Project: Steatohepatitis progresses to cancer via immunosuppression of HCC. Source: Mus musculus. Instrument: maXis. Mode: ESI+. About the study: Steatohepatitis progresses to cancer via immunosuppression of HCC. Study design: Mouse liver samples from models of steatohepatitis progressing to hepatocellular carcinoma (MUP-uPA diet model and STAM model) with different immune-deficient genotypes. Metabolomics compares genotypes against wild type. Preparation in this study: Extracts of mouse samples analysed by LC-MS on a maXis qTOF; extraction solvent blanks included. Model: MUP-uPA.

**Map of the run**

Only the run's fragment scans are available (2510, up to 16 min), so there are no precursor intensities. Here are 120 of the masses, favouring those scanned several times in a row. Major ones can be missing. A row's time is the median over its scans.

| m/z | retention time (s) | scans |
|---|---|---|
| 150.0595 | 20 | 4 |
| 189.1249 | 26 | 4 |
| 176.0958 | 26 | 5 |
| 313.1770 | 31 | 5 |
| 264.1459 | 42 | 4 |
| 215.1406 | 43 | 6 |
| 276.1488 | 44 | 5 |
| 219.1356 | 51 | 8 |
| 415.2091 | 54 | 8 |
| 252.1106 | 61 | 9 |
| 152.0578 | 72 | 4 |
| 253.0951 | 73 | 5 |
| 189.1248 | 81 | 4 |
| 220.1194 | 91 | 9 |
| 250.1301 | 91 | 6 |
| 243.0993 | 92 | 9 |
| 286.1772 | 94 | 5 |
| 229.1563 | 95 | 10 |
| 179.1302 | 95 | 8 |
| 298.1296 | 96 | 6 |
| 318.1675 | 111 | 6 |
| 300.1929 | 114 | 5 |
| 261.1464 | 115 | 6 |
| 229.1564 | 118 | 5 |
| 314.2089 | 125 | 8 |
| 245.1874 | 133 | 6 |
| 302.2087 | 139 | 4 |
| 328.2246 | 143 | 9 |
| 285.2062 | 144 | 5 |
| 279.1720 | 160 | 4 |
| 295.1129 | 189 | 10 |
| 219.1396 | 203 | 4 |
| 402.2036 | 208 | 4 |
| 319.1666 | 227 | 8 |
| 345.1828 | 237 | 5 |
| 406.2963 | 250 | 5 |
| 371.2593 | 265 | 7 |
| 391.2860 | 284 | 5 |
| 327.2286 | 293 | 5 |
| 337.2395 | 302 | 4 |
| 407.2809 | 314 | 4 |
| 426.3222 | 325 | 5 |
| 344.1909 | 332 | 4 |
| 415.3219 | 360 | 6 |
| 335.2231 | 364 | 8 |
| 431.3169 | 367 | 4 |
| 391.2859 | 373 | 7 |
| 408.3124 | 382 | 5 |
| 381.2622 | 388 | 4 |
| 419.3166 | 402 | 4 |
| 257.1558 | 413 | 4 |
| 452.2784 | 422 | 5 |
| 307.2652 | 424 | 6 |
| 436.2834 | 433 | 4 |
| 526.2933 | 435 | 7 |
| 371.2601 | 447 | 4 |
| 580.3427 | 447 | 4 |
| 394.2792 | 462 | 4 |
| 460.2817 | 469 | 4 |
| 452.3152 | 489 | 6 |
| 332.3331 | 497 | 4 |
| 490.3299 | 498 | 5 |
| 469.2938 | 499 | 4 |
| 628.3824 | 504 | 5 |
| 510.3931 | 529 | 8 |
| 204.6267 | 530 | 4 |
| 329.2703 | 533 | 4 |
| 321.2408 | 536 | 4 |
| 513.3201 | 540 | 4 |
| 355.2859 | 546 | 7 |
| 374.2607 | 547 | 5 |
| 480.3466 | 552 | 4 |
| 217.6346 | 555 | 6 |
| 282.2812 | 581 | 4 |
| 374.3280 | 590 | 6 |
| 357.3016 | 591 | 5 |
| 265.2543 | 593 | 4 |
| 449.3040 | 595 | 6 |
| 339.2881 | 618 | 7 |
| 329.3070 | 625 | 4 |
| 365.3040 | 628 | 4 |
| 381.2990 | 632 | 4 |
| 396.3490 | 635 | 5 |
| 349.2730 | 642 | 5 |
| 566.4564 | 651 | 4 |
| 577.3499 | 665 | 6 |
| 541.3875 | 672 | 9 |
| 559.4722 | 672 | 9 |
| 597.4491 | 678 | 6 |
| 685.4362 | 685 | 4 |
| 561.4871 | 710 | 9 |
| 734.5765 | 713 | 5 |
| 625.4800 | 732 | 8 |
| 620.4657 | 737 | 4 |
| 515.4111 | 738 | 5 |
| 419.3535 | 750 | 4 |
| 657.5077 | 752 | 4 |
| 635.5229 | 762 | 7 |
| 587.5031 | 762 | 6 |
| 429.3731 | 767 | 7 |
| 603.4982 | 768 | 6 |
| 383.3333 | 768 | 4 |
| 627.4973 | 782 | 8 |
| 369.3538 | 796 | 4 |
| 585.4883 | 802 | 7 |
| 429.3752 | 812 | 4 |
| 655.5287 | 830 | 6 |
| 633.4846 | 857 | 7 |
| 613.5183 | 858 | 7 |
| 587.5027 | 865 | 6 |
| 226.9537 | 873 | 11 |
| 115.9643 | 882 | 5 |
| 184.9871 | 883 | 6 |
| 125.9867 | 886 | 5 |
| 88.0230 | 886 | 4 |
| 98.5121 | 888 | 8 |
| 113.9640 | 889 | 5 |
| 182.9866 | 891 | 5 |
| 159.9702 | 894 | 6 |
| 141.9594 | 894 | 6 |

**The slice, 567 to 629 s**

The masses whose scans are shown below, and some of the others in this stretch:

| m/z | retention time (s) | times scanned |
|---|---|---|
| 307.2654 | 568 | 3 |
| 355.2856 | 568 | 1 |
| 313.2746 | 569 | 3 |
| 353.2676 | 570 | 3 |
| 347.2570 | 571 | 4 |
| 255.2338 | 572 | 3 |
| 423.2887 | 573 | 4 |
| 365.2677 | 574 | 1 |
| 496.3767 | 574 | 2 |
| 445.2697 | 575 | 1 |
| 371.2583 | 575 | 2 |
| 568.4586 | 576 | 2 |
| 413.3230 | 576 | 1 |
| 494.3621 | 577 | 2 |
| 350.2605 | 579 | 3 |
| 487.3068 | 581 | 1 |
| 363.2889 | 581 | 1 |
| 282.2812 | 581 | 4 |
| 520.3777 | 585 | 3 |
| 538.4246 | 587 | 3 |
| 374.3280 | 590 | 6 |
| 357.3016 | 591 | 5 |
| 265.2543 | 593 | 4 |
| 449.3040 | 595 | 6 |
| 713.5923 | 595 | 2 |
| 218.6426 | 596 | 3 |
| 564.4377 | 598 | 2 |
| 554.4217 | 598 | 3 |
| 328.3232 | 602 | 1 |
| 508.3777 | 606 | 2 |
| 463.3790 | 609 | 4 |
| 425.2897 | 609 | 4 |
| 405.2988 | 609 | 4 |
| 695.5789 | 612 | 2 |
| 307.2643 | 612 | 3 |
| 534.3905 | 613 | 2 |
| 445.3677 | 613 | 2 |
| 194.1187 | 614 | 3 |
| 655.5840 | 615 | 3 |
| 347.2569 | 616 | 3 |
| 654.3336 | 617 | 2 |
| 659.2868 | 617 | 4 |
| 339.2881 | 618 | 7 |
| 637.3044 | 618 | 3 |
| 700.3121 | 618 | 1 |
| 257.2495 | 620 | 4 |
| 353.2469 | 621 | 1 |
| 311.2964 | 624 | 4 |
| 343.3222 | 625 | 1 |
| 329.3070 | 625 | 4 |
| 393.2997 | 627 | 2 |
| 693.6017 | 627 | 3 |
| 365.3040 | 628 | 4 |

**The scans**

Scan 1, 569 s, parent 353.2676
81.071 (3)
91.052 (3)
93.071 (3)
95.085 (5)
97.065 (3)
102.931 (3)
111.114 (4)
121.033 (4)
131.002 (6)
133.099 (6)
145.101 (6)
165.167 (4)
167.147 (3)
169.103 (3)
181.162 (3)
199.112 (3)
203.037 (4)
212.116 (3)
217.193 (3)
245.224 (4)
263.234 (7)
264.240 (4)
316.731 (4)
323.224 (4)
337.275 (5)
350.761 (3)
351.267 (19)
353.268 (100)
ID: Ion formula probably C21H37O4+. A better scan would help confirm this.

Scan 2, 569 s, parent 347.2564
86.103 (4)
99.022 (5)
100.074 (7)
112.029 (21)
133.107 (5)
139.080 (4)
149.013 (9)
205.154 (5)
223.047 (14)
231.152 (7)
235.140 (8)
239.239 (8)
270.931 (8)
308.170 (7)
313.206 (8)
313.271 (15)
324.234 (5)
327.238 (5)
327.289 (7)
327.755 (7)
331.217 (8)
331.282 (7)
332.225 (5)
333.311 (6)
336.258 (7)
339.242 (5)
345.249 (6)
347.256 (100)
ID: Ion formula probably C22H35O3+. A better scan would help confirm this.

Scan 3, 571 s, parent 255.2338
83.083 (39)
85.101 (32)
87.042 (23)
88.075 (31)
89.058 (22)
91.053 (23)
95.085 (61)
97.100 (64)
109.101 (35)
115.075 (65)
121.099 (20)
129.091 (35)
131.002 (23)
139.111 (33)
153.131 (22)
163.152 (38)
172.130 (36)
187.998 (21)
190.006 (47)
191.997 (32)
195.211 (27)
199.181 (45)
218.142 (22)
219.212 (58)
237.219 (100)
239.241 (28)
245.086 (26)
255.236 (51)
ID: Ion formula probably C16H31O2+. Some main peaks are unassigned, so the spectrum may be mixed.

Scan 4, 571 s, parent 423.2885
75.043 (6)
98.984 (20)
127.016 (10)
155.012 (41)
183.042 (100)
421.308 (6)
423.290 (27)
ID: Ion formula probably C21H44O6P+. A better scan would help confirm this.
Peak formulas, by exact mass:
- 423.290 C21H44O6P+ (precursor)
- 183.042 C5H12O5P+
- 127.016 C2H8O4P+
- 98.984 H4O4P+
- 75.043 C3H7O2+

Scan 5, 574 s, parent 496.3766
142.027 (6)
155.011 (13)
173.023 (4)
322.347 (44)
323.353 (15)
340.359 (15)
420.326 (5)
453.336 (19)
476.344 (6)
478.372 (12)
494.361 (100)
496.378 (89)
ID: The ion is C25H55NO6P+.

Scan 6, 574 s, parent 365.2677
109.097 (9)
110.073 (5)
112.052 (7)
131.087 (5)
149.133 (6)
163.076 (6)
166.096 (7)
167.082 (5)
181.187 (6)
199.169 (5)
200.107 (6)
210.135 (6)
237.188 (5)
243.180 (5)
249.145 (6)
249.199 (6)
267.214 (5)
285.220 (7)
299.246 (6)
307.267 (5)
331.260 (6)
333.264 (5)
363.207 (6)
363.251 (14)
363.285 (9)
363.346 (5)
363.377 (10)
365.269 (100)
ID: Ion formula probably C20H38NaO4+. Another ion of the same compound would help confirm this.

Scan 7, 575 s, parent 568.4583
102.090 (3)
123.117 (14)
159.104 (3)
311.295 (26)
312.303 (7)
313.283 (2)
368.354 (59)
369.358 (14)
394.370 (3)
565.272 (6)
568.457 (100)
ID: C33H62NO6+; most likely C33H61NO6 as [M+H]+. No structure assigned.
Possible structures for C33H61NO6 [M+H]+ (probability):
- CCCCCCCCCCCCCCCCCC(=O)OCCN1C(C)(C)CC(OC(=O)CCC(=O)O)CC1(C)C (in silico) (0.22)
- not listed (0.78)
Peak formulas, by exact mass:
- 394.370 C25H48NO2+
- 368.354 C23H46NO2+
- 311.295 C20H39O2+
- 123.117 C9H15+

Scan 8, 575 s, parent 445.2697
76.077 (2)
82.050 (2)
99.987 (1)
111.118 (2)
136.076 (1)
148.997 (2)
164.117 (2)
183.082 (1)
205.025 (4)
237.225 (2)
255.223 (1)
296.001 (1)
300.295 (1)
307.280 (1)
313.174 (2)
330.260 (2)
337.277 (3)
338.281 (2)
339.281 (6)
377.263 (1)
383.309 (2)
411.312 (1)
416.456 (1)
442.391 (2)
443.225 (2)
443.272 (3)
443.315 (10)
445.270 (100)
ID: Small ions: 111.118 C8H15+, 76.077 C3H10NO+.

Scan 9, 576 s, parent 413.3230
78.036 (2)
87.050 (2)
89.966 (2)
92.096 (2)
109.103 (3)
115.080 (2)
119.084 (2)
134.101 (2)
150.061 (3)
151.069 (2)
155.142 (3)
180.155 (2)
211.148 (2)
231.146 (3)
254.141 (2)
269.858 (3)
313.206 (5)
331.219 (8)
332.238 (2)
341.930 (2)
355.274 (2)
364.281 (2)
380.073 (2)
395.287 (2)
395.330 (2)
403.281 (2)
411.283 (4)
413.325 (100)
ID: Small ions: 109.103 C8H13+.

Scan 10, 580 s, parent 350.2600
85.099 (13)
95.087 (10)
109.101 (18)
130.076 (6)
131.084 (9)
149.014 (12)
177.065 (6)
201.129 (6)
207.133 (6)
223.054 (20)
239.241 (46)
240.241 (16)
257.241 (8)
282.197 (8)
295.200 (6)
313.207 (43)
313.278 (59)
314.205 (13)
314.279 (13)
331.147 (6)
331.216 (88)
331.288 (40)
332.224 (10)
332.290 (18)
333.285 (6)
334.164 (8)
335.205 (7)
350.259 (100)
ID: Small ions: 95.087 C7H11+.

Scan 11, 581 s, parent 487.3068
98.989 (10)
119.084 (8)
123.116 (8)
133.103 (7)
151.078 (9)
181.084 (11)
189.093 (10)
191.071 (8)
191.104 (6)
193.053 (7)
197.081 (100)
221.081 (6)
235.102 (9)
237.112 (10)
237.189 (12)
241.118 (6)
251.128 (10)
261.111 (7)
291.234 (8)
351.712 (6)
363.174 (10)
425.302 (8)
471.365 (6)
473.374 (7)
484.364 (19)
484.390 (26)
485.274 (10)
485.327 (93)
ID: Ion formula probably C29H43O6+.

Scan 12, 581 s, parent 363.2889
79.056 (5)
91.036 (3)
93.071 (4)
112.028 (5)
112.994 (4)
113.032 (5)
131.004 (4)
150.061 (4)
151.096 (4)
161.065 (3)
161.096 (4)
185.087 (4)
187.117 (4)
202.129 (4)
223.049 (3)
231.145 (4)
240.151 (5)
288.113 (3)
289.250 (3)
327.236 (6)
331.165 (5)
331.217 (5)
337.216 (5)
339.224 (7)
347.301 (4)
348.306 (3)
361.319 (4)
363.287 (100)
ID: Small ions: 93.071 C7H9+, 79.056 C6H7+.

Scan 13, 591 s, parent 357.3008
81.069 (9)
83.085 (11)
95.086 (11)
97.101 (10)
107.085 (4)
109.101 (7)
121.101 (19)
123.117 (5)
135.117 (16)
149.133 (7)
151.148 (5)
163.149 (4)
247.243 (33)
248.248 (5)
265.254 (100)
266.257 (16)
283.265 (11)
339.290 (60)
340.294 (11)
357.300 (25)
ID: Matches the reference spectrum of MG 18:1: C21H40O4, ion [M+H]+. Double-bond position and branching are not determined. Compound class: monoacylglycerol.
Peak formulas, by exact mass:
- 357.300 C21H41O4+ (precursor)
- 339.290 C21H39O3+
- 283.265 C18H35O2+
- 265.254 C18H33O+
- 247.243 C18H31+
- 163.149 C12H19+
- 151.148 C11H19+
- 149.133 C11H17+
- 135.117 C10H15+
- 123.117 C9H15+
- 121.101 C9H13+
- 109.101 C8H13+
- 107.085 C8H11+
- 97.101 C7H13+
- 95.086 C7H11+
- 83.085 C6H11+
- 81.069 C6H9+

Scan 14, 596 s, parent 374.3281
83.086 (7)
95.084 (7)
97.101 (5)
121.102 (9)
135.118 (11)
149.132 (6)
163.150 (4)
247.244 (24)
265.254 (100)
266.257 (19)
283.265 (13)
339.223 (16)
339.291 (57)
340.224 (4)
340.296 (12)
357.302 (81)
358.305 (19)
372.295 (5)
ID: Appears at about the same time as scan 13, and together they fit one molecule, C21H40O4, as [M+H]+ there and [M+NH4]+ here. [M+NH4]+ of MG 18:1, C21H40O4.
Peak formulas, by exact mass:
- 357.302 C21H41O4+
- 339.291 C21H39O3+
- 283.265 C18H35O2+
- 265.254 C18H33O+
- 247.244 C18H31+
- 163.150 C12H19+
- 149.132 C11H17+
- 135.118 C10H15+
- 121.102 C9H13+
- 97.101 C7H13+
- 83.086 C6H11+

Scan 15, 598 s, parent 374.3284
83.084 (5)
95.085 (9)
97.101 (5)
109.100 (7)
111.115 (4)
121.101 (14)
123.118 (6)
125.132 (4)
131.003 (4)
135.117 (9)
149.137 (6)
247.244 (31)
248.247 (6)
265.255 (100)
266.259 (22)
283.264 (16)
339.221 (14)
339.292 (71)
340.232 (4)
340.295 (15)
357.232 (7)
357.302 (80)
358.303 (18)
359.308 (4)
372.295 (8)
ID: Comes out with scan 13, and together they fit one molecule, C21H40O4, as [M+H]+ there and [M+NH4]+ here. [M+NH4]+ of MG 18:1, C21H40O4.
Peak formulas, by exact mass:
- 357.302 C21H41O4+
- 339.292 C21H39O3+
- 283.264 C18H35O2+
- 265.255 C18H33O+
- 247.244 C18H31+
- 135.117 C10H15+
- 125.132 C9H17+
- 123.118 C9H15+
- 121.101 C9H13+
- 97.101 C7H13+
- 95.085 C7H11+

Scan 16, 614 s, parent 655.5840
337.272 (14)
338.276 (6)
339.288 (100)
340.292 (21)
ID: The ion is C38H80NaO6+.

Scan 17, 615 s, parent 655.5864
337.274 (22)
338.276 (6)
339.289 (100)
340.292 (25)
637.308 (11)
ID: The ion is C38H80NaO6+.

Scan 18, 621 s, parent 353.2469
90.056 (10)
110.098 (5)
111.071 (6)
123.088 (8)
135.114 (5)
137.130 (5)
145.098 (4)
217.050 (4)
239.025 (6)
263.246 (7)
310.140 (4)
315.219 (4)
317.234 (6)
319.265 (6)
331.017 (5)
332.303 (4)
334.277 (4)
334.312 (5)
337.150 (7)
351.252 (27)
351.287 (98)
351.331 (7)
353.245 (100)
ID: Small ions: 110.098 C7H12N+, 90.056 C3H8NO2+.

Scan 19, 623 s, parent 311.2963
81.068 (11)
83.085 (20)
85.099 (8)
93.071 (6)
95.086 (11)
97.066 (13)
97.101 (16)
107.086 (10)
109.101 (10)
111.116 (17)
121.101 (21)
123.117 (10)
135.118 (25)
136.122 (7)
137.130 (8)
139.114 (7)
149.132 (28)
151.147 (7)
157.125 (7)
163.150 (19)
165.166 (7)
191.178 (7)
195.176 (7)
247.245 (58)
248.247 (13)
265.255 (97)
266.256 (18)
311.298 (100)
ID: FA 18:1 ethyl ester, C20H38O2, [M+H]+ (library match). Double-bond position and branching are not determined. Class: fatty acid ester.
Peak formulas, by exact mass:
- 311.298 C20H39O2+ (precursor)
- 265.255 C18H33O+
- 247.245 C18H31+
- 195.176 C13H23O+
- 165.166 C12H21+
- 163.150 C12H19+
- 149.132 C11H17+
- 135.118 C10H15+
- 123.117 C9H15+
- 121.101 C9H13+
- 111.116 C8H15+
- 109.101 C8H13+
- 107.086 C8H11+
- 97.101 C7H13+
- 97.066 C6H9O+
- 95.086 C7H11+
- 93.071 C7H9+
- 83.085 C6H11+

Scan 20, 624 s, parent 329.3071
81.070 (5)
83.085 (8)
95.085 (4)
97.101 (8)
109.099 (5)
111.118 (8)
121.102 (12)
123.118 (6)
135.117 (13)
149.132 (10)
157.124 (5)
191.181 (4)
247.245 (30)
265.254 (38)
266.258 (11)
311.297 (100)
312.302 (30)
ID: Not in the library, but it fragments like Methyl 12-hydroxyoctadecanoate (CCCCCCC(O)CCCCCCCCCCC(=O)OC) offset by +14.0157 = +CH2. 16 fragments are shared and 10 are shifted. That gives C20H40O3 ([M+H]+). The formula is firmer than the structure.
Peak formulas, by exact mass:
- 311.297 C20H39O2+
- 265.254 C18H33O+
- 247.245 C18H31+
- 157.124 C9H17O2+
- 149.132 C11H17+
- 135.117 C10H15+
- 123.118 C9H15+
- 121.102 C9H13+
- 111.118 C8H15+
- 97.101 C7H13+
- 95.085 C7H11+
- 83.085 C6H11+
- 81.070 C6H9+

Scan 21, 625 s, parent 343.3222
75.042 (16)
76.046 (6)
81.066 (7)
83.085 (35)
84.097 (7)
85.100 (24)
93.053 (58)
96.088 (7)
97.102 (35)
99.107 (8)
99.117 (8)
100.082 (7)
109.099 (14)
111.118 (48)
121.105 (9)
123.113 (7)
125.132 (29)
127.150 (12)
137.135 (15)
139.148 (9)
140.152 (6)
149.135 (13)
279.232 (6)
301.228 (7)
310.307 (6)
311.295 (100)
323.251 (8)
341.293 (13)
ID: Ion formula probably C21H43O3+.
Peak formulas, by exact mass:
- 311.295 C20H39O2+
- 149.135 C11H17+
- 139.148 C10H19+
- 127.150 C9H19+
- 125.132 C9H17+
- 111.118 C8H15+
- 99.117 C7H15+
- 97.102 C7H13+
- 83.085 C6H11+

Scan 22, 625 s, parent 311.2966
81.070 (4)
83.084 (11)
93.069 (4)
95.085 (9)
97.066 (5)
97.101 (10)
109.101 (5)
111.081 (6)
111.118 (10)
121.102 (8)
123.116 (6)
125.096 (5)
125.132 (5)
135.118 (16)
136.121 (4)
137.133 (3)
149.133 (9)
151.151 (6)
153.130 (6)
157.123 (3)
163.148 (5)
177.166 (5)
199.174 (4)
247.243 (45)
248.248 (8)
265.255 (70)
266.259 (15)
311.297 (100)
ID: Comes out with scan 20, and the two masses fit one molecule, C20H40O3, as [M+H]+ there and [M+H-H2O]+ here. Without that clue: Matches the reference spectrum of FA 18:1 ethyl ester: C20H38O2, ion [M+H]+. (fatty acid ester).
Peak formulas, by exact mass:
- 311.297 C20H39O2+ (precursor)
- 265.255 C18H33O+
- 247.243 C18H31+
- 163.148 C12H19+
- 149.133 C11H17+
- 137.133 C10H17+
- 135.118 C10H15+
- 125.132 C9H17+
- 125.096 C8H13O+
- 123.116 C9H15+
- 121.102 C9H13+
- 111.118 C8H15+
- 111.081 C7H11O+
- 109.101 C8H13+
- 97.101 C7H13+
- 97.066 C6H9O+
- 95.085 C7H11+
- 93.069 C7H9+
- 83.084 C6H11+
- 81.070 C6H9+

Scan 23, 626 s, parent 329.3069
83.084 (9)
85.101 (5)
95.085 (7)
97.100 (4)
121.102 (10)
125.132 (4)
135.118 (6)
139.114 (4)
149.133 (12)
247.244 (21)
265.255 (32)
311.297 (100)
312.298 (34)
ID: C20H41O3+; most likely C20H40O3 as [M+H]+. No structure assigned. Class: Fatty Acyls.
Possible structures for C20H40O3 [M+H]+ (probability):
- ethyl 12-hydroxyoctadecanoate, CCCCCCC(O)CCCCCCCCCCC(=O)OCC (0.09)
- ethyl 10-hydroxyoctadecanoate, CCCCCCCCC(O)CCCCCCCCC(=O)OCC (0.07)
- ethyl 9-hydroxyoctadecanoate, CCCCCCCCCC(O)CCCCCCCC(=O)OCC (0.06)
- not listed (0.78)
Peak formulas, by exact mass:
- 311.297 C20H39O2+
- 265.255 C18H33O+
- 247.244 C18H31+
- 149.133 C11H17+
- 135.118 C10H15+
- 125.132 C9H17+
- 121.102 C9H13+
- 97.100 C7H13+
- 95.085 C7H11+
- 85.101 C6H13+

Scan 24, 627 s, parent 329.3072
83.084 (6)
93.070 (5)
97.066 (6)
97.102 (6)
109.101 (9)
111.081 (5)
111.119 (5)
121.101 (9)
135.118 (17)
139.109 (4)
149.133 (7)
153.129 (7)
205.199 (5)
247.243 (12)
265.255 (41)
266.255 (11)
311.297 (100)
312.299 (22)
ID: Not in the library, but it fragments like Methyl 12-hydroxyoctadecanoate (CCCCCCC(O)CCCCCCCCCCC(=O)OC) offset by +14.0157 = +CH2. 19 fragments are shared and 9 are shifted. Formula C20H40O3, [M+H]+. The link is tentative.
Peak formulas, by exact mass:
- 311.297 C20H39O2+
- 265.255 C18H33O+
- 247.243 C18H31+
- 153.129 C10H17O+
- 149.133 C11H17+
- 135.118 C10H15+
- 121.101 C9H13+
- 111.081 C7H11O+
- 109.101 C8H13+
- 97.102 C7H13+
- 97.066 C6H9O+

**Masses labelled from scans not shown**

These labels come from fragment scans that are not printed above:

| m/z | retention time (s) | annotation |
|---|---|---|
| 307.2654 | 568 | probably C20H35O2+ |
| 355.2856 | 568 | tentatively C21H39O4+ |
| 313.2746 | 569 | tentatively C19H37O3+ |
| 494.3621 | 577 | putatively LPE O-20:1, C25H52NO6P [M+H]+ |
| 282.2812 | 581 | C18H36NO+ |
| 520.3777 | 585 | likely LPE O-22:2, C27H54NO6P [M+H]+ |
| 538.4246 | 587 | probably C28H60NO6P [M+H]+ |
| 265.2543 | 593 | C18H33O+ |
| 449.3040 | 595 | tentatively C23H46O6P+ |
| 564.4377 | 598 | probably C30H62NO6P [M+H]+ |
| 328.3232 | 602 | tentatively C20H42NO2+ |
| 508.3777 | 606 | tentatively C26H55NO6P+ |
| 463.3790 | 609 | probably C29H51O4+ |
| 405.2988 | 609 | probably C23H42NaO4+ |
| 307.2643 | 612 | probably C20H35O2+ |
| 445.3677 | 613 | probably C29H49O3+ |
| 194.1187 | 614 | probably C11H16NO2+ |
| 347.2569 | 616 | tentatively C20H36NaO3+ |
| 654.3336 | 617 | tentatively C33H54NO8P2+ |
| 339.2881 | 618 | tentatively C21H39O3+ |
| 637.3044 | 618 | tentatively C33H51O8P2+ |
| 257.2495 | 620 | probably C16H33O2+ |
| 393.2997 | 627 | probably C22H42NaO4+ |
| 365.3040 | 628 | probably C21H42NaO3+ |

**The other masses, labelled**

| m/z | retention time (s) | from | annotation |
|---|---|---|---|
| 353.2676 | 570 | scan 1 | tentatively C21H37O4+ |
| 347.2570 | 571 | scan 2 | tentatively C22H35O3+ |
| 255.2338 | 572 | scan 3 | tentatively C16H31O2+ (the spectrum may be mixed) |
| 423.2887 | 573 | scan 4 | tentatively C21H44O6P+ |
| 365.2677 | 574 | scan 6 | tentatively C20H38NaO4+ |
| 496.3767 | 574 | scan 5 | probably C25H55NO6P+ |
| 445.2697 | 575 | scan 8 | unlabelled |
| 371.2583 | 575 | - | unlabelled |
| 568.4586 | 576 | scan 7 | probably C33H61NO6 [M+H]+ |
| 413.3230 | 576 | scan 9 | unlabelled |
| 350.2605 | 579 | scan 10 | unlabelled |
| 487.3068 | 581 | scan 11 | tentatively C29H43O6+ |
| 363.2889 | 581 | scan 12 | unlabelled |
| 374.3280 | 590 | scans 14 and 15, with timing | probably [M+NH4]+ of the molecule that gives 357.3016 (putatively MG 18:1) |
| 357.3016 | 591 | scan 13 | putatively MG 18:1, C21H40O4 [M+H]+ |
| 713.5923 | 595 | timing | probably [2M+H]+ of the molecule that gives 357.3016 (putatively MG 18:1) |
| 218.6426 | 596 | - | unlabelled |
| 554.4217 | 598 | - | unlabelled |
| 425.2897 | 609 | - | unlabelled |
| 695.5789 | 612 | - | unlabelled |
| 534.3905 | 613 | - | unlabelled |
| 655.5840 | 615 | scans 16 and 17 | C38H80NaO6+ |
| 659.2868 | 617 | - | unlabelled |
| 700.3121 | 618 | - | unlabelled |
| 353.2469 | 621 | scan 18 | unlabelled |
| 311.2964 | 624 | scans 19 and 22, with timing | putatively FA 18:1 ethyl ester, C20H38O2 [M+H]+, though it may just be [M+H-H2O]+ of the molecule that gives 329.3070 (C20H40O3) |
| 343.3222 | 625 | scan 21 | tentatively C21H43O3+ |
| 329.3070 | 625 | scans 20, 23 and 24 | probably C20H40O3 [M+H]+ |
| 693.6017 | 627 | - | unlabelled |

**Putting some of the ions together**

- At 591 s, 3 masses probably come from one molecule, putatively MG 18:1 (C21H40O4): 357.3016 [M+H]+, 374.3280 [M+NH4]+ and 713.5923 [2M+H]+.